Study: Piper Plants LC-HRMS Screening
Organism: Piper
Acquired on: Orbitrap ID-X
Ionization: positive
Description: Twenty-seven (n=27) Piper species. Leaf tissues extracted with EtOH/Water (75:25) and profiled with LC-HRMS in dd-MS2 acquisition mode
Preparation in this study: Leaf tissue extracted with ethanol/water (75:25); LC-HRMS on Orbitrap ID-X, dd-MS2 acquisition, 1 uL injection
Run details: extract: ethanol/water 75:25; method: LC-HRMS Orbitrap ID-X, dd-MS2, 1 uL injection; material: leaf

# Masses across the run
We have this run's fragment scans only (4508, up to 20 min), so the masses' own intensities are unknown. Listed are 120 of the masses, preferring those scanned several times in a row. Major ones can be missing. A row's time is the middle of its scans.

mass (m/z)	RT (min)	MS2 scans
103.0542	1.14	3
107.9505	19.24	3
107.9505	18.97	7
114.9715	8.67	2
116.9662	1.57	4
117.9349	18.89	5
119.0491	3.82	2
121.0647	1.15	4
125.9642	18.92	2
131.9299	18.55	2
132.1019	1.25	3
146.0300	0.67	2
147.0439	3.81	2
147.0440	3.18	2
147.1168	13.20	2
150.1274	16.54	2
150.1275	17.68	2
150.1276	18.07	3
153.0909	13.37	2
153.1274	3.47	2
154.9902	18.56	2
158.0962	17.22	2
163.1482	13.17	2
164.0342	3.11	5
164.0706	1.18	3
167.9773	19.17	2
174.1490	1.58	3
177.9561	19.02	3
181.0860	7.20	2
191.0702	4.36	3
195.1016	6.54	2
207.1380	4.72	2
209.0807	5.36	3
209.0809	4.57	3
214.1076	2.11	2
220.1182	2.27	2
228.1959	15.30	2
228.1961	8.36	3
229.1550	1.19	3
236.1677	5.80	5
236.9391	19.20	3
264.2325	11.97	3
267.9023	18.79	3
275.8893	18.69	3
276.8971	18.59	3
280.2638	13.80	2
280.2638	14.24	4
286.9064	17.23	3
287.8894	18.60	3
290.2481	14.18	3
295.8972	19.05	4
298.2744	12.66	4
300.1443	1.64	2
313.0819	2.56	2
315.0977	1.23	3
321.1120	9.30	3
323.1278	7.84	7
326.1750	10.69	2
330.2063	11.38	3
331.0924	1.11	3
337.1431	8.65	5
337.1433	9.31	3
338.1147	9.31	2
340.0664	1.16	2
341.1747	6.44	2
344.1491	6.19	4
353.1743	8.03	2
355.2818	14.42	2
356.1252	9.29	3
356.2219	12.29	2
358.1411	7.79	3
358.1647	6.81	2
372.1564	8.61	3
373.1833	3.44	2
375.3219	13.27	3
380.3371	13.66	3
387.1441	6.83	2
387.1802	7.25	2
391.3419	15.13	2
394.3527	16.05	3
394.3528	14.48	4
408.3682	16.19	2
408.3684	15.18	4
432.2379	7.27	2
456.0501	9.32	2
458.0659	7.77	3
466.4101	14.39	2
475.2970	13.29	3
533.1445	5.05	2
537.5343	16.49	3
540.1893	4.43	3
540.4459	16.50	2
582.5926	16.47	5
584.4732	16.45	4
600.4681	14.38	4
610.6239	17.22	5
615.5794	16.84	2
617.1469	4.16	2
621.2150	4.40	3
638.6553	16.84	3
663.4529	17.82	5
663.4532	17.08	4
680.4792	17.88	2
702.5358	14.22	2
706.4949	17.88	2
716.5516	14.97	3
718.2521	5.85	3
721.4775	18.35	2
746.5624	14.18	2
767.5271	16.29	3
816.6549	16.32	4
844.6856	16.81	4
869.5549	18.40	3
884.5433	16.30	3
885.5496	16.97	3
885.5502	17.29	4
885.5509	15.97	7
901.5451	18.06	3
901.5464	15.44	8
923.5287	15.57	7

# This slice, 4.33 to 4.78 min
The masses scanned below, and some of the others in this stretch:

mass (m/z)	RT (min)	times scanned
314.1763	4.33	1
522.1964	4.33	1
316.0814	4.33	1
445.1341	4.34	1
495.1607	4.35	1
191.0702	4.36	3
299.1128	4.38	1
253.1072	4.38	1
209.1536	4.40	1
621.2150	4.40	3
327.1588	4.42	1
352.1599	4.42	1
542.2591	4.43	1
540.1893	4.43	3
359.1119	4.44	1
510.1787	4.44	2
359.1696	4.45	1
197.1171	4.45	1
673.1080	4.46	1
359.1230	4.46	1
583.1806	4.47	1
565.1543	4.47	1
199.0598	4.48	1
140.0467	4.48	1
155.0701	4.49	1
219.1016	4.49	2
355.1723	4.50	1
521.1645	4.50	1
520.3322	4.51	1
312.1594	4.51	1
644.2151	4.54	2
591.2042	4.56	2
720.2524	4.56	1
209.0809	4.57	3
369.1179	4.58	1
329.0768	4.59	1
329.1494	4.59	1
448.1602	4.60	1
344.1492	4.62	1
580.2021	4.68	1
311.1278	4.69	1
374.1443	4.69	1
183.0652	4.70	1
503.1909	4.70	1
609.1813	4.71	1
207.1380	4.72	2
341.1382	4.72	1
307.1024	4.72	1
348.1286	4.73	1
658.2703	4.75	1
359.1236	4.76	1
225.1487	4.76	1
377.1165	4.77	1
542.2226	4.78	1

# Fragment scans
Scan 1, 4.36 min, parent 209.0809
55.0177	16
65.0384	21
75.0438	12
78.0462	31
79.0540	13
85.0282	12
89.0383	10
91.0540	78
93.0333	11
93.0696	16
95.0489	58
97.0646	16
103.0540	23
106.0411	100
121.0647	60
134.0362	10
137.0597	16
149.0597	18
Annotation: The ion is C11H13O4+.

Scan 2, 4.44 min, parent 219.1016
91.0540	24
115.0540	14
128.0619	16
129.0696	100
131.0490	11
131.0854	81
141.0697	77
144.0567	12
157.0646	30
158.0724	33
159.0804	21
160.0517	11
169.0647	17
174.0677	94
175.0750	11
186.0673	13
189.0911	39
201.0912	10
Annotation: The ion is C13H15O3+.

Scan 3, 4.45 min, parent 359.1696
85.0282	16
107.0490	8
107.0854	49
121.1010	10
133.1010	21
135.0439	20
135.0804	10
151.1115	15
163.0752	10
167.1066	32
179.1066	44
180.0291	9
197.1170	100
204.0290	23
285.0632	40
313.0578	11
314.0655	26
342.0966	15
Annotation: C17H27O8+; most likely C17H26O8 as [M+H]+. No structure assigned.

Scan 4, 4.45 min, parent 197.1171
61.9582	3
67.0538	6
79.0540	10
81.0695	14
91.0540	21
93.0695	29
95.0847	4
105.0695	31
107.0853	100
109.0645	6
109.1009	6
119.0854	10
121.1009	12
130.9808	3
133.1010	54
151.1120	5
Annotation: The ion is C11H17O3+.

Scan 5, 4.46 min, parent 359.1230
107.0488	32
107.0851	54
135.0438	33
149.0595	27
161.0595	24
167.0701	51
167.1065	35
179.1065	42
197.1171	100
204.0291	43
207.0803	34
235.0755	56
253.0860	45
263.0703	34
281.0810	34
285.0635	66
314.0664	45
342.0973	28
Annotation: By mass alone: 107.0851 C8H11+, 107.0488 C7H7O+. Formula candidates: C18H19N2O6+, score 0.80. The first would be C18H18N2O6 as [M+H]+.

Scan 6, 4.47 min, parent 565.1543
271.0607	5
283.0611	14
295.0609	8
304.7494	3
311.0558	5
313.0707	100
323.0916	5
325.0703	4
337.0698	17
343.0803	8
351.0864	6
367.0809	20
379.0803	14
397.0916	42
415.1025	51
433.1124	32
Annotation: C26H29O14+; most likely C26H28O14 as [M+H]+. No structure assigned.
Possible structures for C26H28O14 [M+H]+ (probability): O=c1cc(-c2ccc(O)cc2)oc2c(C3OC(CO)C(O)C(O)C3OC3OCC(O)C(O)C3O)c(O)cc(O)c12 0.34 | Isovitexin 2''-O-arabinoside, O=c1cc(-c2ccc(O)cc2)oc2cc(O)c(C3OC(CO)C(O)C(O)C3OC3OCC(O)C(O)C3O)c(O)c12 0.13 | none of these 0.53

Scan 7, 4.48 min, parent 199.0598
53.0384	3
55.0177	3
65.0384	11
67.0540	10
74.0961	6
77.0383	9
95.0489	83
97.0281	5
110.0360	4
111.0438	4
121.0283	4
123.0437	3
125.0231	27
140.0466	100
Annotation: [M+H]+ of Syringic acid (C9H10O5); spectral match. COc1cc(C(=O)O)cc(OC)c1O. (Benzenoids > Benzene and substituted derivatives)

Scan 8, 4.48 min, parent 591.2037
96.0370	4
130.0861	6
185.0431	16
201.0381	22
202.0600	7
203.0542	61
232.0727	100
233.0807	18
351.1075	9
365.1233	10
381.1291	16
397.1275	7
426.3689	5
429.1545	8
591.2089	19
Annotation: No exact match. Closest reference: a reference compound, COc1ccc(C(OC2OC(CO)C(O)C(O)C2O)C(CO)Oc2ccc(C=CCO)cc2OC)cc1O ([M+Na]+ 561.1942), shifted by +30.0106 (+CH2O). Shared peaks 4, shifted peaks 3. Likely C27H36O13, observed as [M+Na]+. The formula is firmer than the structure.

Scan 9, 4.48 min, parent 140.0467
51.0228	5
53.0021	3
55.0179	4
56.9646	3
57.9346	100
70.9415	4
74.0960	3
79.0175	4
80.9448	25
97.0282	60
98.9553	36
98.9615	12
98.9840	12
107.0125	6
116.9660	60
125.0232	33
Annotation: By mass alone: 125.0232 C6H5O3+, 97.0282 C5H5O2+, 51.0228 C4H3+.

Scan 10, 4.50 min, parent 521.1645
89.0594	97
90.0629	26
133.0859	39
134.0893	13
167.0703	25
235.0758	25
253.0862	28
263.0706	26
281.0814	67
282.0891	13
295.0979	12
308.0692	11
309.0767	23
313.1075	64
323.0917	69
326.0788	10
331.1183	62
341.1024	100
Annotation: The ion is C25H29O12+.

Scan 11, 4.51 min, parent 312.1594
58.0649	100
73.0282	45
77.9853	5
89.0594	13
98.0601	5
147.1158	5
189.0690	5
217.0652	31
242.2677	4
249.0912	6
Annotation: C19H21NO3, seen as [M+H]+; assigned to Thebaine, COC1=CC=C2C3Cc4ccc(OC)c5c4C2(CCN3C)C1O5. Class: Morphinans.
Possible structures for C19H21NO3 [M+H]+ (probability): Thebaine, COC1=CC=C2C3Cc4ccc(OC)c5c4C2(CCN3C)C1O5 0.96 | none of these 0.04

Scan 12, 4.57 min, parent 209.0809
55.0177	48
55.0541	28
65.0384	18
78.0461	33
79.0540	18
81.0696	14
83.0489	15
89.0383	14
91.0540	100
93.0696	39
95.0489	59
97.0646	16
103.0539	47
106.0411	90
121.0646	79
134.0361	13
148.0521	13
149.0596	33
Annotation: The ion is C11H13O4+.

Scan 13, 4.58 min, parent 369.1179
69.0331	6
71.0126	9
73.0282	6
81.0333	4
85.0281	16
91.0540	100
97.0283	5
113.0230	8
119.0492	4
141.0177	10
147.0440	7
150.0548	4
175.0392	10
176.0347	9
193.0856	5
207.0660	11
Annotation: The ion is C17H21O9+. Class: Organooxygen compounds.

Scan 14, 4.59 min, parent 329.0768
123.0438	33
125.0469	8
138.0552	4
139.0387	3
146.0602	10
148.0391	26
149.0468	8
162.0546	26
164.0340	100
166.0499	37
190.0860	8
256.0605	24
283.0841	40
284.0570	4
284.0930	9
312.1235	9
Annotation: Ion formula probably C16H13N2O6+.
Possible structures for C16H12N2O6 [M+H]+ (probability): O=C1c2c(ccc(O)c2O)CN1N1Cc2ccc(O)c(O)c2C1=O 0.13 | Oc1cc2[nH]cc(OOc3c[nH]c4cc(O)c(O)cc34)c2cc1O (in silico) 0.04 | none of these 0.83

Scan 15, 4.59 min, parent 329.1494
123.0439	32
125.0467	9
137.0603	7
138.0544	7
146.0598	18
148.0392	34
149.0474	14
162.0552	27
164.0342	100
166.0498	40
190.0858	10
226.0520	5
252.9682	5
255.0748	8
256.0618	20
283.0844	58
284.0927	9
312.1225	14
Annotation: The ion is C18H21N2O4+.

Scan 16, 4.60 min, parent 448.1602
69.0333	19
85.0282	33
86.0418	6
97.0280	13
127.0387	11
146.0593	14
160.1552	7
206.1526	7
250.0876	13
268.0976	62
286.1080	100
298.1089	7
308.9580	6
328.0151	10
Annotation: Precursor loses C6H10O5 to 286.1080, C6H12O6 to 268.0976. Ion formula probably C22H26NO9+.

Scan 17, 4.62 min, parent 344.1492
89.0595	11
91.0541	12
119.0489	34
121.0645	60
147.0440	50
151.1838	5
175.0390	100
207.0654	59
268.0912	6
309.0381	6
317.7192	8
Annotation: Putatively N-trans-Sinapoyltyramine (C19H21NO5, [M+H]+): COc1cc(C=CC(=O)NCCc2ccc(O)cc2)cc(OC)c1O. Class: Phenylpropanoids and polyketides / Cinnamic acids and derivatives.

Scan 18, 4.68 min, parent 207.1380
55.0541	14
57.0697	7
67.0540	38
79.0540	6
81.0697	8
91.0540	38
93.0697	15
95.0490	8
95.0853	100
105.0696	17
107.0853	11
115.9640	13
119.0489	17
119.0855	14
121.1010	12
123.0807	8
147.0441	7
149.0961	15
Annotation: The ion is C13H19O2+.

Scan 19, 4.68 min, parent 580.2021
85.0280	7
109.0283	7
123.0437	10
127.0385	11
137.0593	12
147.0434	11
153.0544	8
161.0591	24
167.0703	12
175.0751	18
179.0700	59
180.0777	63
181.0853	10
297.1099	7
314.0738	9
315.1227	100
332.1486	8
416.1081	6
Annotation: The ion is C27H34NO13+.

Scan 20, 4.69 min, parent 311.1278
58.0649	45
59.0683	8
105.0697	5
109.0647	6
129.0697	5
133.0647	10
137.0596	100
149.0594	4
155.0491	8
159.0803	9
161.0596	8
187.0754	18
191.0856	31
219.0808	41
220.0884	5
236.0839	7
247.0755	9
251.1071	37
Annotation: The ion is C19H19O4+.

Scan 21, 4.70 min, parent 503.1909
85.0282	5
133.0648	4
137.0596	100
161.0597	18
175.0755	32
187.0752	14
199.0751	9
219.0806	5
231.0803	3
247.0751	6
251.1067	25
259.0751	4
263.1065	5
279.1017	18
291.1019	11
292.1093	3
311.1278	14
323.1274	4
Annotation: [M+H-H2O]+, C26H32O11, COc1cc(C2Oc3c(OC)cc(C=CCO)cc3C2CO)ccc1OC1OC(CO)C(O)C(O)C1O, Dehydrodiconiferyl alcohol 4-O-beta-D-glucopyranoside [level 2] Regioisomers cannot be ruled out by MS2. Class: 2-arylbenzofuran flavonoids.

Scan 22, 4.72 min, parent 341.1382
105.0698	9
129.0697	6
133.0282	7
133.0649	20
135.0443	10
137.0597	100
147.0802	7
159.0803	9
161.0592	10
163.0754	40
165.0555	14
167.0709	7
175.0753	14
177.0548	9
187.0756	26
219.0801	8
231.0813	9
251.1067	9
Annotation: The ion is C20H21O5+.
Possible structures for C20H22O6 [M+H-H2O]+ (probability): pinoresinol, COc1cc(C2OCC3C(c4ccc(O)c(OC)c4)OCC23)ccc1O 0.18 | Dehydrodiconiferyl alcohol, COc1cc(C2Oc3c(OC)cc(C=CCO)cc3C2CO)ccc1O 0.08 | COc1cc(C2Oc3cc(C=CCO)cc(OC)c3C2CO)ccc1O 0.03 | none of these 0.71

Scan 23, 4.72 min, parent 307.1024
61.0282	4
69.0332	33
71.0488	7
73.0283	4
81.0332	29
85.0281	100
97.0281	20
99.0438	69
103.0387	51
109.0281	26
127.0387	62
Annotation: The ion is C12H19O9+.

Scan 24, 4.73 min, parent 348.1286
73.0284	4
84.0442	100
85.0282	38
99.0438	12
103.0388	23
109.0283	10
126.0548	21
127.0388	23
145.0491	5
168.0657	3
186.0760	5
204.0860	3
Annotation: The ion is C14H22NO9+. Class: Organooxygen compounds.

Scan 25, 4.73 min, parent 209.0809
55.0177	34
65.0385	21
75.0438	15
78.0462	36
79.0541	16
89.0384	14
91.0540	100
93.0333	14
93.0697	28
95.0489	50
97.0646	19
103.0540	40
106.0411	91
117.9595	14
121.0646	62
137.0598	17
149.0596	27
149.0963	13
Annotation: The ion is C11H13O4+.

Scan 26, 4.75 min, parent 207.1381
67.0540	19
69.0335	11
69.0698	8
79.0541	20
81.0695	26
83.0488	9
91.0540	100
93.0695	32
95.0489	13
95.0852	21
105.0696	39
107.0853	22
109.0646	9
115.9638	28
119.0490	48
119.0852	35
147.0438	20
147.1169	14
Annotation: The ion is C13H19O2+.

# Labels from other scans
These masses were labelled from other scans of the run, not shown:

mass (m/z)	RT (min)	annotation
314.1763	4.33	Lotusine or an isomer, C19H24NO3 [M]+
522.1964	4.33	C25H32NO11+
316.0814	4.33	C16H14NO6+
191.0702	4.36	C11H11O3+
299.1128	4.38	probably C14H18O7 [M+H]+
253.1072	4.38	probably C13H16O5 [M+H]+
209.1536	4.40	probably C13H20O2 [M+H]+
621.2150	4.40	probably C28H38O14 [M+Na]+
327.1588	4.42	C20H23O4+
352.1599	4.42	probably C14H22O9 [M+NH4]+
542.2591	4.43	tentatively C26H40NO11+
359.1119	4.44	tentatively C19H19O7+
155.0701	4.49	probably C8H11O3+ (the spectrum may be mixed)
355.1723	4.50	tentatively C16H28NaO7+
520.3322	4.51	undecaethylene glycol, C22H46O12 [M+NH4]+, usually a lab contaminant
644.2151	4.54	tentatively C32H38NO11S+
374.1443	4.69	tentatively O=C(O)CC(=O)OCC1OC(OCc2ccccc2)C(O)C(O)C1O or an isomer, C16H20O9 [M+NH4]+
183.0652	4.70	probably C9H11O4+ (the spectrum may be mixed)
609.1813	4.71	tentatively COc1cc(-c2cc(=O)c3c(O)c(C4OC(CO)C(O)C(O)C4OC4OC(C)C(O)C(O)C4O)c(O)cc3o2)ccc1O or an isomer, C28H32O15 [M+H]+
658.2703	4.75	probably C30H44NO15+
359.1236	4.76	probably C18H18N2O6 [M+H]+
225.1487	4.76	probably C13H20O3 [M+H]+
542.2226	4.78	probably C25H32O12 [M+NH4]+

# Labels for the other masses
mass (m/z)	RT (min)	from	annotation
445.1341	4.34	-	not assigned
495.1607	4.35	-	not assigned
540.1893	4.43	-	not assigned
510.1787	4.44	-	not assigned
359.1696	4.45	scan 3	probably C17H26O8 [M+H]+
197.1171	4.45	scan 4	C11H17O3+
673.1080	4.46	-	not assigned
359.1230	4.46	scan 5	not assigned
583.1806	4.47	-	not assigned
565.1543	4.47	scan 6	probably C26H28O14 [M+H]+
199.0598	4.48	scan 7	putatively Syringic acid, C9H10O5 [M+H]+
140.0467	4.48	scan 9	not assigned
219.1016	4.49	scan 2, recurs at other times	C13H15O3+ (perhaps background, or a peak's tail)
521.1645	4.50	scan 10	C25H29O12+
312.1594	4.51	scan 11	Thebaine, C19H21NO3 [M+H]+
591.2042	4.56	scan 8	probably C27H36O13 [M+Na]+
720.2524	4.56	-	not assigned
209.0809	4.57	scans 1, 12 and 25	C11H13O4+
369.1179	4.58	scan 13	C17H21O9+
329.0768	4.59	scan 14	tentatively C16H13N2O6+
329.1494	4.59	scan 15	C18H21N2O4+
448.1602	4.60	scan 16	tentatively C22H26NO9+
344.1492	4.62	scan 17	putatively N-trans-Sinapoyltyramine, C19H21NO5 [M+H]+
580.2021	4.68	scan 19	C27H34NO13+
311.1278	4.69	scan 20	C19H19O4+
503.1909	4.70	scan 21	putatively Dehydrodiconiferyl alcohol 4-O-beta-D-glucopyranoside or an isomer, C26H32O11 [M+H-H2O]+
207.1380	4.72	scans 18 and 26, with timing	probably [M+H-H2O]+ of the molecule that gives 225.1487 (C13H20O3)
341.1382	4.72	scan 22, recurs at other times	C20H21O5+ (perhaps background, or a peak's tail)
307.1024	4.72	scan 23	C12H19O9+
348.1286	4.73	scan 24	C14H22NO9+
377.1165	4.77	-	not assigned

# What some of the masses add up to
- At 4.76 min, 2 masses probably come from one molecule, C13H20O3: 225.1487 [M+H]+ and 207.1380 [M+H-H2O]+.